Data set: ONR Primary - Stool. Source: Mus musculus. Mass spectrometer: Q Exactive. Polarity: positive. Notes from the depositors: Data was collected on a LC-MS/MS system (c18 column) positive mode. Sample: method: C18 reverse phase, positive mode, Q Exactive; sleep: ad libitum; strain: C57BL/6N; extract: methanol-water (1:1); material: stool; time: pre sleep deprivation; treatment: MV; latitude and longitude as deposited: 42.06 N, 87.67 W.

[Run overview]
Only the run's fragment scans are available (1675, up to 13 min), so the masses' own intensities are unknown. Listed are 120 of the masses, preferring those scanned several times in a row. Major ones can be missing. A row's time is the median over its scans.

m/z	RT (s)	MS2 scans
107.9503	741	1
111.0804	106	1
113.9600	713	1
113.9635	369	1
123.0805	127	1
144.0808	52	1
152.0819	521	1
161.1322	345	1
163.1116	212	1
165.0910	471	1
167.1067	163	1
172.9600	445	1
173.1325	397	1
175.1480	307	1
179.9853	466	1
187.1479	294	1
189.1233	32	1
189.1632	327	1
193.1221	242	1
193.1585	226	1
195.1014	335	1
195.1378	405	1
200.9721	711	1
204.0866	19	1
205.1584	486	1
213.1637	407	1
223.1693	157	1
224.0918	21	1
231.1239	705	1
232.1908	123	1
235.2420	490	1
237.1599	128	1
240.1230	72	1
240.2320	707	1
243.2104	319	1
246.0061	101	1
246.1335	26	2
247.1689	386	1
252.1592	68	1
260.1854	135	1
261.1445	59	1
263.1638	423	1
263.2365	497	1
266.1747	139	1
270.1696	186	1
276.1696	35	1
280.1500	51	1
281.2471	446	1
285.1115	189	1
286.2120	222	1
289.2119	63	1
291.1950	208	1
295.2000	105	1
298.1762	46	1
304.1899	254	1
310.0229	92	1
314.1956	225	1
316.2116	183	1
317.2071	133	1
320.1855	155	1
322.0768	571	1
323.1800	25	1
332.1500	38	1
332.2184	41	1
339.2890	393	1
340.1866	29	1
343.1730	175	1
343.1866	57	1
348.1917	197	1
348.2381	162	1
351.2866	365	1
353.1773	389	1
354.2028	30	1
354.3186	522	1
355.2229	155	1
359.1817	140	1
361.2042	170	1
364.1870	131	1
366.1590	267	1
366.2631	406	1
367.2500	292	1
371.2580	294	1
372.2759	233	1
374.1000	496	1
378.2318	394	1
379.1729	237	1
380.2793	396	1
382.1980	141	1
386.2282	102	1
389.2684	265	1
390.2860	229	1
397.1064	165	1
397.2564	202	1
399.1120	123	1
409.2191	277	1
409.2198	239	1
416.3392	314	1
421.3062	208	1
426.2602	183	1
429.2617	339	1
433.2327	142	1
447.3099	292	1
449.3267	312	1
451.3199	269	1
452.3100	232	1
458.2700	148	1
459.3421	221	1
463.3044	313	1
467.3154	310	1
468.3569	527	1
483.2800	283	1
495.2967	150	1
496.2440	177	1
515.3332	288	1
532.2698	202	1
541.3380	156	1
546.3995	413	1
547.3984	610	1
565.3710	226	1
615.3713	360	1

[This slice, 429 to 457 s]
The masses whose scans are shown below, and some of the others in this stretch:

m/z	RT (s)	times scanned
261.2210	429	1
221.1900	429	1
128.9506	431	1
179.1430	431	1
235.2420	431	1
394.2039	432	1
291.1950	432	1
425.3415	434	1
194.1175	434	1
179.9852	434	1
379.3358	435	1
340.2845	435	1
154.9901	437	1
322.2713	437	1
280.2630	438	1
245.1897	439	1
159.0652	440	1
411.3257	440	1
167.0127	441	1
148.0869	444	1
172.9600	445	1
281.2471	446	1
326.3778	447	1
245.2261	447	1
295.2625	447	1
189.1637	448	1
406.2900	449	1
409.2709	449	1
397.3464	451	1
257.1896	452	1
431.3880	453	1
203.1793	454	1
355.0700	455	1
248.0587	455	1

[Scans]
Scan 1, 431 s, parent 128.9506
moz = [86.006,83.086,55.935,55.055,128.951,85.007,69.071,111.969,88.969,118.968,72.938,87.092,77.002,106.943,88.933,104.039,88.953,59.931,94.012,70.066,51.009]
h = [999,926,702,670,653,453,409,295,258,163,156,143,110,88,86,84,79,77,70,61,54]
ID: Reads as inorganic or metal-containing ion. A better scan would help confirm this. Estimated probability 0.78.

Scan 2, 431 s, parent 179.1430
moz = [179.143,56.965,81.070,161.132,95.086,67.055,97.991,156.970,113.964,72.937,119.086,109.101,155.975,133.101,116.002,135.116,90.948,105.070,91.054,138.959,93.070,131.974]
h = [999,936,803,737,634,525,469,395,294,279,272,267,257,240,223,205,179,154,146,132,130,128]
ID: C12H19O+; most likely C12H18O as [M+H]+. No structure assigned. Estimated probability 0.70.
Annotated peaks: m/z 67.055 C5H7+; m/z 81.070 C6H9+ (loss of C6H10O); m/z 91.054 C7H7+ (loss of C5H12O); m/z 93.070 C7H9+ (loss of C5H10O); m/z 95.086 C7H11+ (loss of C5H8O); m/z 105.070 C8H9+ (loss of C4H10O); m/z 109.101 C8H13+ (loss of C4H6O); m/z 119.086 C9H11+ (loss of C3H8O); m/z 133.101 C10H13+ (loss of C2H6O); m/z 135.116 C10H15+ (loss of C2H4O); m/z 161.132 C12H17+ (loss of H2O); m/z 179.143 C12H19O+ precursor
Chance of each structure for C12H18O [M+H]+: 2-cyclohexylidenecyclohexan-1-one, O=C1CCCCC1=C1CCCCC1 (0.34); dodeca-2,4,6-trienal, CCCCCC=CC=CC=CC=O (0.05); none of these (0.61)

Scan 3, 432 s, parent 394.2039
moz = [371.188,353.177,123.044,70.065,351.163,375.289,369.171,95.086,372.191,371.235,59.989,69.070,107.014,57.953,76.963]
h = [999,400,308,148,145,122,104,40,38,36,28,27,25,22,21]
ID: Small ions: 123.044 C7H7O2+, 70.065 C4H8N+.

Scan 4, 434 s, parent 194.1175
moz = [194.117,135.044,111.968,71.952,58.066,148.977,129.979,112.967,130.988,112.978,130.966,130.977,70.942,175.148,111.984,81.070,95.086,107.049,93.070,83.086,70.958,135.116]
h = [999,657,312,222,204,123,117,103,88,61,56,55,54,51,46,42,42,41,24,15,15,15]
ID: Tentatively (4-carboxyphenyl)methyl-trimethylazanium, C[N+](C)(C)Cc1ccc(C(=O)O)cc1 (C11H16NO2, [M]+).

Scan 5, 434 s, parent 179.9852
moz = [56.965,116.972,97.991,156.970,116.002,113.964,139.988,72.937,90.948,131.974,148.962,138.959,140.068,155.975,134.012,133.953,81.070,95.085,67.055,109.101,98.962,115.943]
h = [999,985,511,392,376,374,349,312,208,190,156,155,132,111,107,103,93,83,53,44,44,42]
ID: Reads as inorganic or metal-containing ion. Estimated probability 0.80.

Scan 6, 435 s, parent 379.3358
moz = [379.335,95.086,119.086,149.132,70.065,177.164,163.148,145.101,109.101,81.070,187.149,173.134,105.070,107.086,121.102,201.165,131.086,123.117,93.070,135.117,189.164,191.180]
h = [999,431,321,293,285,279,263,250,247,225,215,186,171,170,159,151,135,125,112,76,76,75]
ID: Small ions: 163.148 C12H19+, 149.132 C11H17+, 145.101 C11H13+, 135.117 C10H15+, 131.086 C10H11+, 123.117 C9H15+, 121.102 C9H13+, 119.086 C9H11+, 109.101 C8H13+, 107.086 C8H11+, 105.070 C8H9+, 95.086 C7H11+, 93.070 C7H9+, 81.070 C6H9+, 70.065 C4H8N+.

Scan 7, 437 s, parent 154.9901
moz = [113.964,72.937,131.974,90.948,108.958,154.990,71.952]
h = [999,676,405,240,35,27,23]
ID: Reads as inorganic or metal-containing ion. Estimated probability 0.80.

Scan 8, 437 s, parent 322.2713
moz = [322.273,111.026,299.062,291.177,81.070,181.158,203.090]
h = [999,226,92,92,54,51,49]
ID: Composition C18H37NNaO2+; not identified further. Another ion of the same compound would help confirm this.

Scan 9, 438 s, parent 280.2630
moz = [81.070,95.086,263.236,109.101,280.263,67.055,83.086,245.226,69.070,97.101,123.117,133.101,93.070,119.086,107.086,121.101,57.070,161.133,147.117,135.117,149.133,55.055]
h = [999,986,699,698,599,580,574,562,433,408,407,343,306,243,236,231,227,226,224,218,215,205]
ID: A weak lead: FA 18:2 amide, C18H33NO, [M+H]+. Estimated probability 0.55.
Annotated peaks: m/z 55.055 C4H7+; m/z 57.070 C4H9+; m/z 67.055 C5H7+; m/z 69.070 C5H9+; m/z 81.070 C6H9+; m/z 83.086 C6H11+; m/z 93.070 C7H9+; m/z 95.086 C7H11+; m/z 97.101 C7H13+; m/z 107.086 C8H11+; m/z 109.101 C8H13+; m/z 119.086 C9H11+; m/z 121.101 C9H13+; m/z 123.117 C9H15+; m/z 133.101 C10H13+; m/z 135.117 C10H15+; m/z 147.117 C11H15+; m/z 149.133 C11H17+; m/z 245.226 C18H29+ (loss of H2O + NH3); m/z 263.236 C18H31O+ (loss of NH3); m/z 280.263 C18H34NO+ precursor

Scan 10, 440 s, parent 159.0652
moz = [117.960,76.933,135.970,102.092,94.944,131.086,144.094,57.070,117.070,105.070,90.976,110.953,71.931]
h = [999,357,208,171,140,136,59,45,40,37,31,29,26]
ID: Reads as inorganic or metal-containing ion. A better scan would help confirm this. Estimated probability 0.78.

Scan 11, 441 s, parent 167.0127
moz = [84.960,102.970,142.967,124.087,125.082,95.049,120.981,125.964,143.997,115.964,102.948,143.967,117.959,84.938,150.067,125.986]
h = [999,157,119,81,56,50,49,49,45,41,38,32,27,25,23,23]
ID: Reads as inorganic or metal-containing ion. Estimated probability 0.80.

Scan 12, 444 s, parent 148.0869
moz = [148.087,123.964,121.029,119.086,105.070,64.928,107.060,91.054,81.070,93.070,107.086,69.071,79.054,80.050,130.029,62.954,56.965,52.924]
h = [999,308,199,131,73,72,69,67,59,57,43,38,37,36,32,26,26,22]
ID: Ion formula probably C8H10N3+.

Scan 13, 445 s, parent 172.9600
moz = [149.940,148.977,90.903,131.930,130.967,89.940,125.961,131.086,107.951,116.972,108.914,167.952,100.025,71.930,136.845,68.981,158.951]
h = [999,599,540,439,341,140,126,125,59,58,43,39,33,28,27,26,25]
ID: Reads as inorganic or metal-containing ion. Estimated probability 0.80.

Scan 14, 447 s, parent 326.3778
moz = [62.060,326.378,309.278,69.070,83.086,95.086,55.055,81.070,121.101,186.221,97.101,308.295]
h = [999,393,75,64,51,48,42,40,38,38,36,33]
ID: Composition C22H48N+; not identified further. A better scan would help confirm this. Some main peaks are unassigned, so the spectrum may be mixed.

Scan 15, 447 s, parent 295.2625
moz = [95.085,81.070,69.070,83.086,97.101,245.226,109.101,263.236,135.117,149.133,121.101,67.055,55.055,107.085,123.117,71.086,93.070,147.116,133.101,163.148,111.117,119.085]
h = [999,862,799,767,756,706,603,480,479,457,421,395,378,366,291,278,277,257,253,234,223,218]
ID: A weak lead: FA 18:1;O methyl ester, C19H36O3, [M+H-H2O]+. Estimated probability 0.66.
Annotated peaks: m/z 55.055 C4H7+; m/z 67.055 C5H7+; m/z 69.070 C5H9+; m/z 71.086 C5H11+; m/z 81.070 C6H9+; m/z 83.086 C6H11+; m/z 93.070 C7H9+; m/z 95.085 C7H11+; m/z 97.101 C7H13+; m/z 107.085 C8H11+; m/z 109.101 C8H13+; m/z 111.117 C8H15+; m/z 119.085 C9H11+; m/z 121.101 C9H13+; m/z 123.117 C9H15+; m/z 133.101 C10H13+; m/z 135.117 C10H15+; m/z 147.116 C11H15+; m/z 149.133 C11H17+; m/z 163.148 C12H19+; m/z 245.226 C18H29+; m/z 263.236 C18H31O+ (loss of CH4O)

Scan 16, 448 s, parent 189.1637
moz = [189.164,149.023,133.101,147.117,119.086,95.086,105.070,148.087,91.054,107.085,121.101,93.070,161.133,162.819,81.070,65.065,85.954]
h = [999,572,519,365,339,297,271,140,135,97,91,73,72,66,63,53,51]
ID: Composition C14H21+; not identified further. Estimated probability 1.00.
Annotated peaks: m/z 81.070 C6H9+; m/z 91.054 C7H7+ (loss of C7H14); m/z 93.070 C7H9+ (loss of C7H12); m/z 95.086 C7H11+ (loss of C7H10); m/z 105.070 C8H9+ (loss of C6H12); m/z 107.085 C8H11+ (loss of C6H10); m/z 119.086 C9H11+ (loss of C5H10); m/z 121.101 C9H13+ (loss of C5H8); m/z 133.101 C10H13+ (loss of C4H8); m/z 147.117 C11H15+ (loss of C3H6); m/z 161.133 C12H17+ (loss of C2H4); m/z 189.164 C14H21+ precursor

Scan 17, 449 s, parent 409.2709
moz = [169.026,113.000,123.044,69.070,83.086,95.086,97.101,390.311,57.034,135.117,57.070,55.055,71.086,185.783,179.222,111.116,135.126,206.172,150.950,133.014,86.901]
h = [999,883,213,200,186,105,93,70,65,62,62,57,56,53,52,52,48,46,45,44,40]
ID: C20H42O6P+; most likely C20H41O6P as [M+H]+. No structure assigned. Estimated probability 0.88.
Annotated peaks: m/z 55.055 C4H7+; m/z 57.034 C3H5O+; m/z 57.070 C4H9+; m/z 69.070 C5H9+; m/z 71.086 C5H11+; m/z 83.086 C6H11+; m/z 95.086 C7H11+; m/z 97.101 C7H13+; m/z 111.116 C8H15+; m/z 113.000 CH6O4P+; m/z 123.044 C7H7O2+; m/z 135.117 C10H15+; m/z 169.026 C4H10O5P+
Chance of each structure for C20H41O6P [M+H]+: CCCCCCCCCCCCCCCC1OCC(COP(=O)(O)OC)O1 (in silico) (0.19); none of these (0.81)

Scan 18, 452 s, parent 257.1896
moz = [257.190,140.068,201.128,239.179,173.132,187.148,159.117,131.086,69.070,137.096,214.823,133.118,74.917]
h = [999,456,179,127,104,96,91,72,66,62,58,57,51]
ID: Composition C18H25O+; not identified further. Estimated probability 0.92.
Annotated peaks: m/z 69.070 C5H9+; m/z 131.086 C10H11+; m/z 137.096 C9H13O+; m/z 159.117 C12H15+ (loss of C6H10O); m/z 173.132 C13H17+ (loss of C5H8O); m/z 187.148 C14H19+ (loss of C4H6O); m/z 201.128 C14H17O+ (loss of C4H8); m/z 239.179 C18H23+ (loss of H2O); m/z 257.190 C18H25O+ precursor
Chance of each structure: Nandrolone, CC12CCC3C4CCC(=O)C=C4CCC3C1CCC2O as [M+H-H2O]+ (0.23); CC(=O)c1cc2c3c(c1)C(C)(C)CC3CCC2(C)C as [M+H]+ (0.18); Cc1cc2c(cc1C=CC=O)C(C)(C)CCC2(C)C as [M+H]+ (0.08); CC(=O)c1c2c(cc3c1CCC3(C)C)C(C)(C)CC2 as [M+H]+ (0.06); CC(=O)c1c2c(cc3c1C(C)(C)CC3)C(C)(C)CC2 as [M+H]+ (0.04); none of these (0.41)

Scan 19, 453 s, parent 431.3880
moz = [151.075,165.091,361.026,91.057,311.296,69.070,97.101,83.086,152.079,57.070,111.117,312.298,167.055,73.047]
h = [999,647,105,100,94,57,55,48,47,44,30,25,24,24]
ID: C29H51O2+; most likely C29H50O2 as [M+H]+. No structure assigned. Estimated probability 0.93. Likely class: Prenol lipids.
Annotated peaks: m/z 57.070 C4H9+; m/z 69.070 C5H9+; m/z 83.086 C6H11+; m/z 97.101 C7H13+; m/z 151.075 C9H11O2+; m/z 165.091 C10H13O2+; m/z 311.296 C20H39O2+

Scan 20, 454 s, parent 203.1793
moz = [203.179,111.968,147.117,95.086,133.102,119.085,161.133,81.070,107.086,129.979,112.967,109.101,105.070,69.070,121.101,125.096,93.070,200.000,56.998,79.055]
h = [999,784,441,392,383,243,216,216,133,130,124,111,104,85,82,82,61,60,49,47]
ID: Composition C15H23+; not identified further. Estimated probability 1.00.
Annotated peaks: m/z 69.070 C5H9+; m/z 79.055 C6H7+; m/z 81.070 C6H9+; m/z 93.070 C7H9+; m/z 95.086 C7H11+; m/z 105.070 C8H9+ (loss of C7H14); m/z 107.086 C8H11+ (loss of C7H12); m/z 109.101 C8H13+ (loss of C7H10); m/z 119.085 C9H11+ (loss of C6H12); m/z 121.101 C9H13+ (loss of C6H10); m/z 133.102 C10H13+ (loss of C5H10); m/z 147.117 C11H15+ (loss of C4H8); m/z 161.133 C12H17+ (loss of C3H6); m/z 203.179 C15H23+ precursor

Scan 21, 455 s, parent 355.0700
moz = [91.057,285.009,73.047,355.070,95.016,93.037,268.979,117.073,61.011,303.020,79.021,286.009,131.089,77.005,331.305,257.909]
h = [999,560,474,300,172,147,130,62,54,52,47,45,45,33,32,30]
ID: Reads as siloxane background ion. Estimated probability 0.95.

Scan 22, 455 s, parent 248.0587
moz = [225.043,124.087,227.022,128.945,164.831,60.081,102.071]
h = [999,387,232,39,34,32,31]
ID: Reads as siloxane background ion. Estimated probability 0.95.

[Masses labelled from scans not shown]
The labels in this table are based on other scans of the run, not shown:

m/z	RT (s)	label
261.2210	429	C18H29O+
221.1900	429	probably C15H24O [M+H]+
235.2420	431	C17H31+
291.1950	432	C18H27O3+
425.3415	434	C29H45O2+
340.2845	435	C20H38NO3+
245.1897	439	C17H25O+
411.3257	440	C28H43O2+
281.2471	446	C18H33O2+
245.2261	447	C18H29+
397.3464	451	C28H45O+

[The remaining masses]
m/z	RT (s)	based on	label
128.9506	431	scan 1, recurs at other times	probably an inorganic or metal-containing ion (perhaps background, or a peak's tail)
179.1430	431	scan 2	probably C12H18O [M+H]+
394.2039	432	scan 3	unlabelled
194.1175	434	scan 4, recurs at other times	tentatively (4-carboxyphenyl)methyl-trimethylazanium, C11H16NO2 [M]+, usually a lab contaminant (perhaps background, or a peak's tail)
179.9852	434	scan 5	probably an inorganic or metal-containing ion
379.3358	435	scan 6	unlabelled
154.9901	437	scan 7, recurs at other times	probably an inorganic or metal-containing ion (perhaps background, or a peak's tail)
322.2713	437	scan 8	probably C18H37NNaO2+
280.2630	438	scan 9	tentatively FA 18:2 amide, C18H33NO [M+H]+
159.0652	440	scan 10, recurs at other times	probably an inorganic or metal-containing ion (perhaps background, or a peak's tail)
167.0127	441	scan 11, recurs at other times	probably an inorganic or metal-containing ion (perhaps background, or a peak's tail)
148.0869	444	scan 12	tentatively C8H10N3+
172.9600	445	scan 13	probably an inorganic or metal-containing ion
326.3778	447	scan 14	probably C22H48N+ (the spectrum may be mixed)
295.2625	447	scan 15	tentatively FA 18:1;O methyl ester, C19H36O3 [M+H-H2O]+
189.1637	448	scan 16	C14H21+
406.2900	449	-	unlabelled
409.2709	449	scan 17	probably C20H41O6P [M+H]+
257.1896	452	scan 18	C18H25O+
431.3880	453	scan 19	probably C29H50O2 [M+H]+
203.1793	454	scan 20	C15H23+
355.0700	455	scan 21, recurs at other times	probably a siloxane background ion (perhaps background, or a peak's tail)
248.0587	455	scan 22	probably a siloxane background ion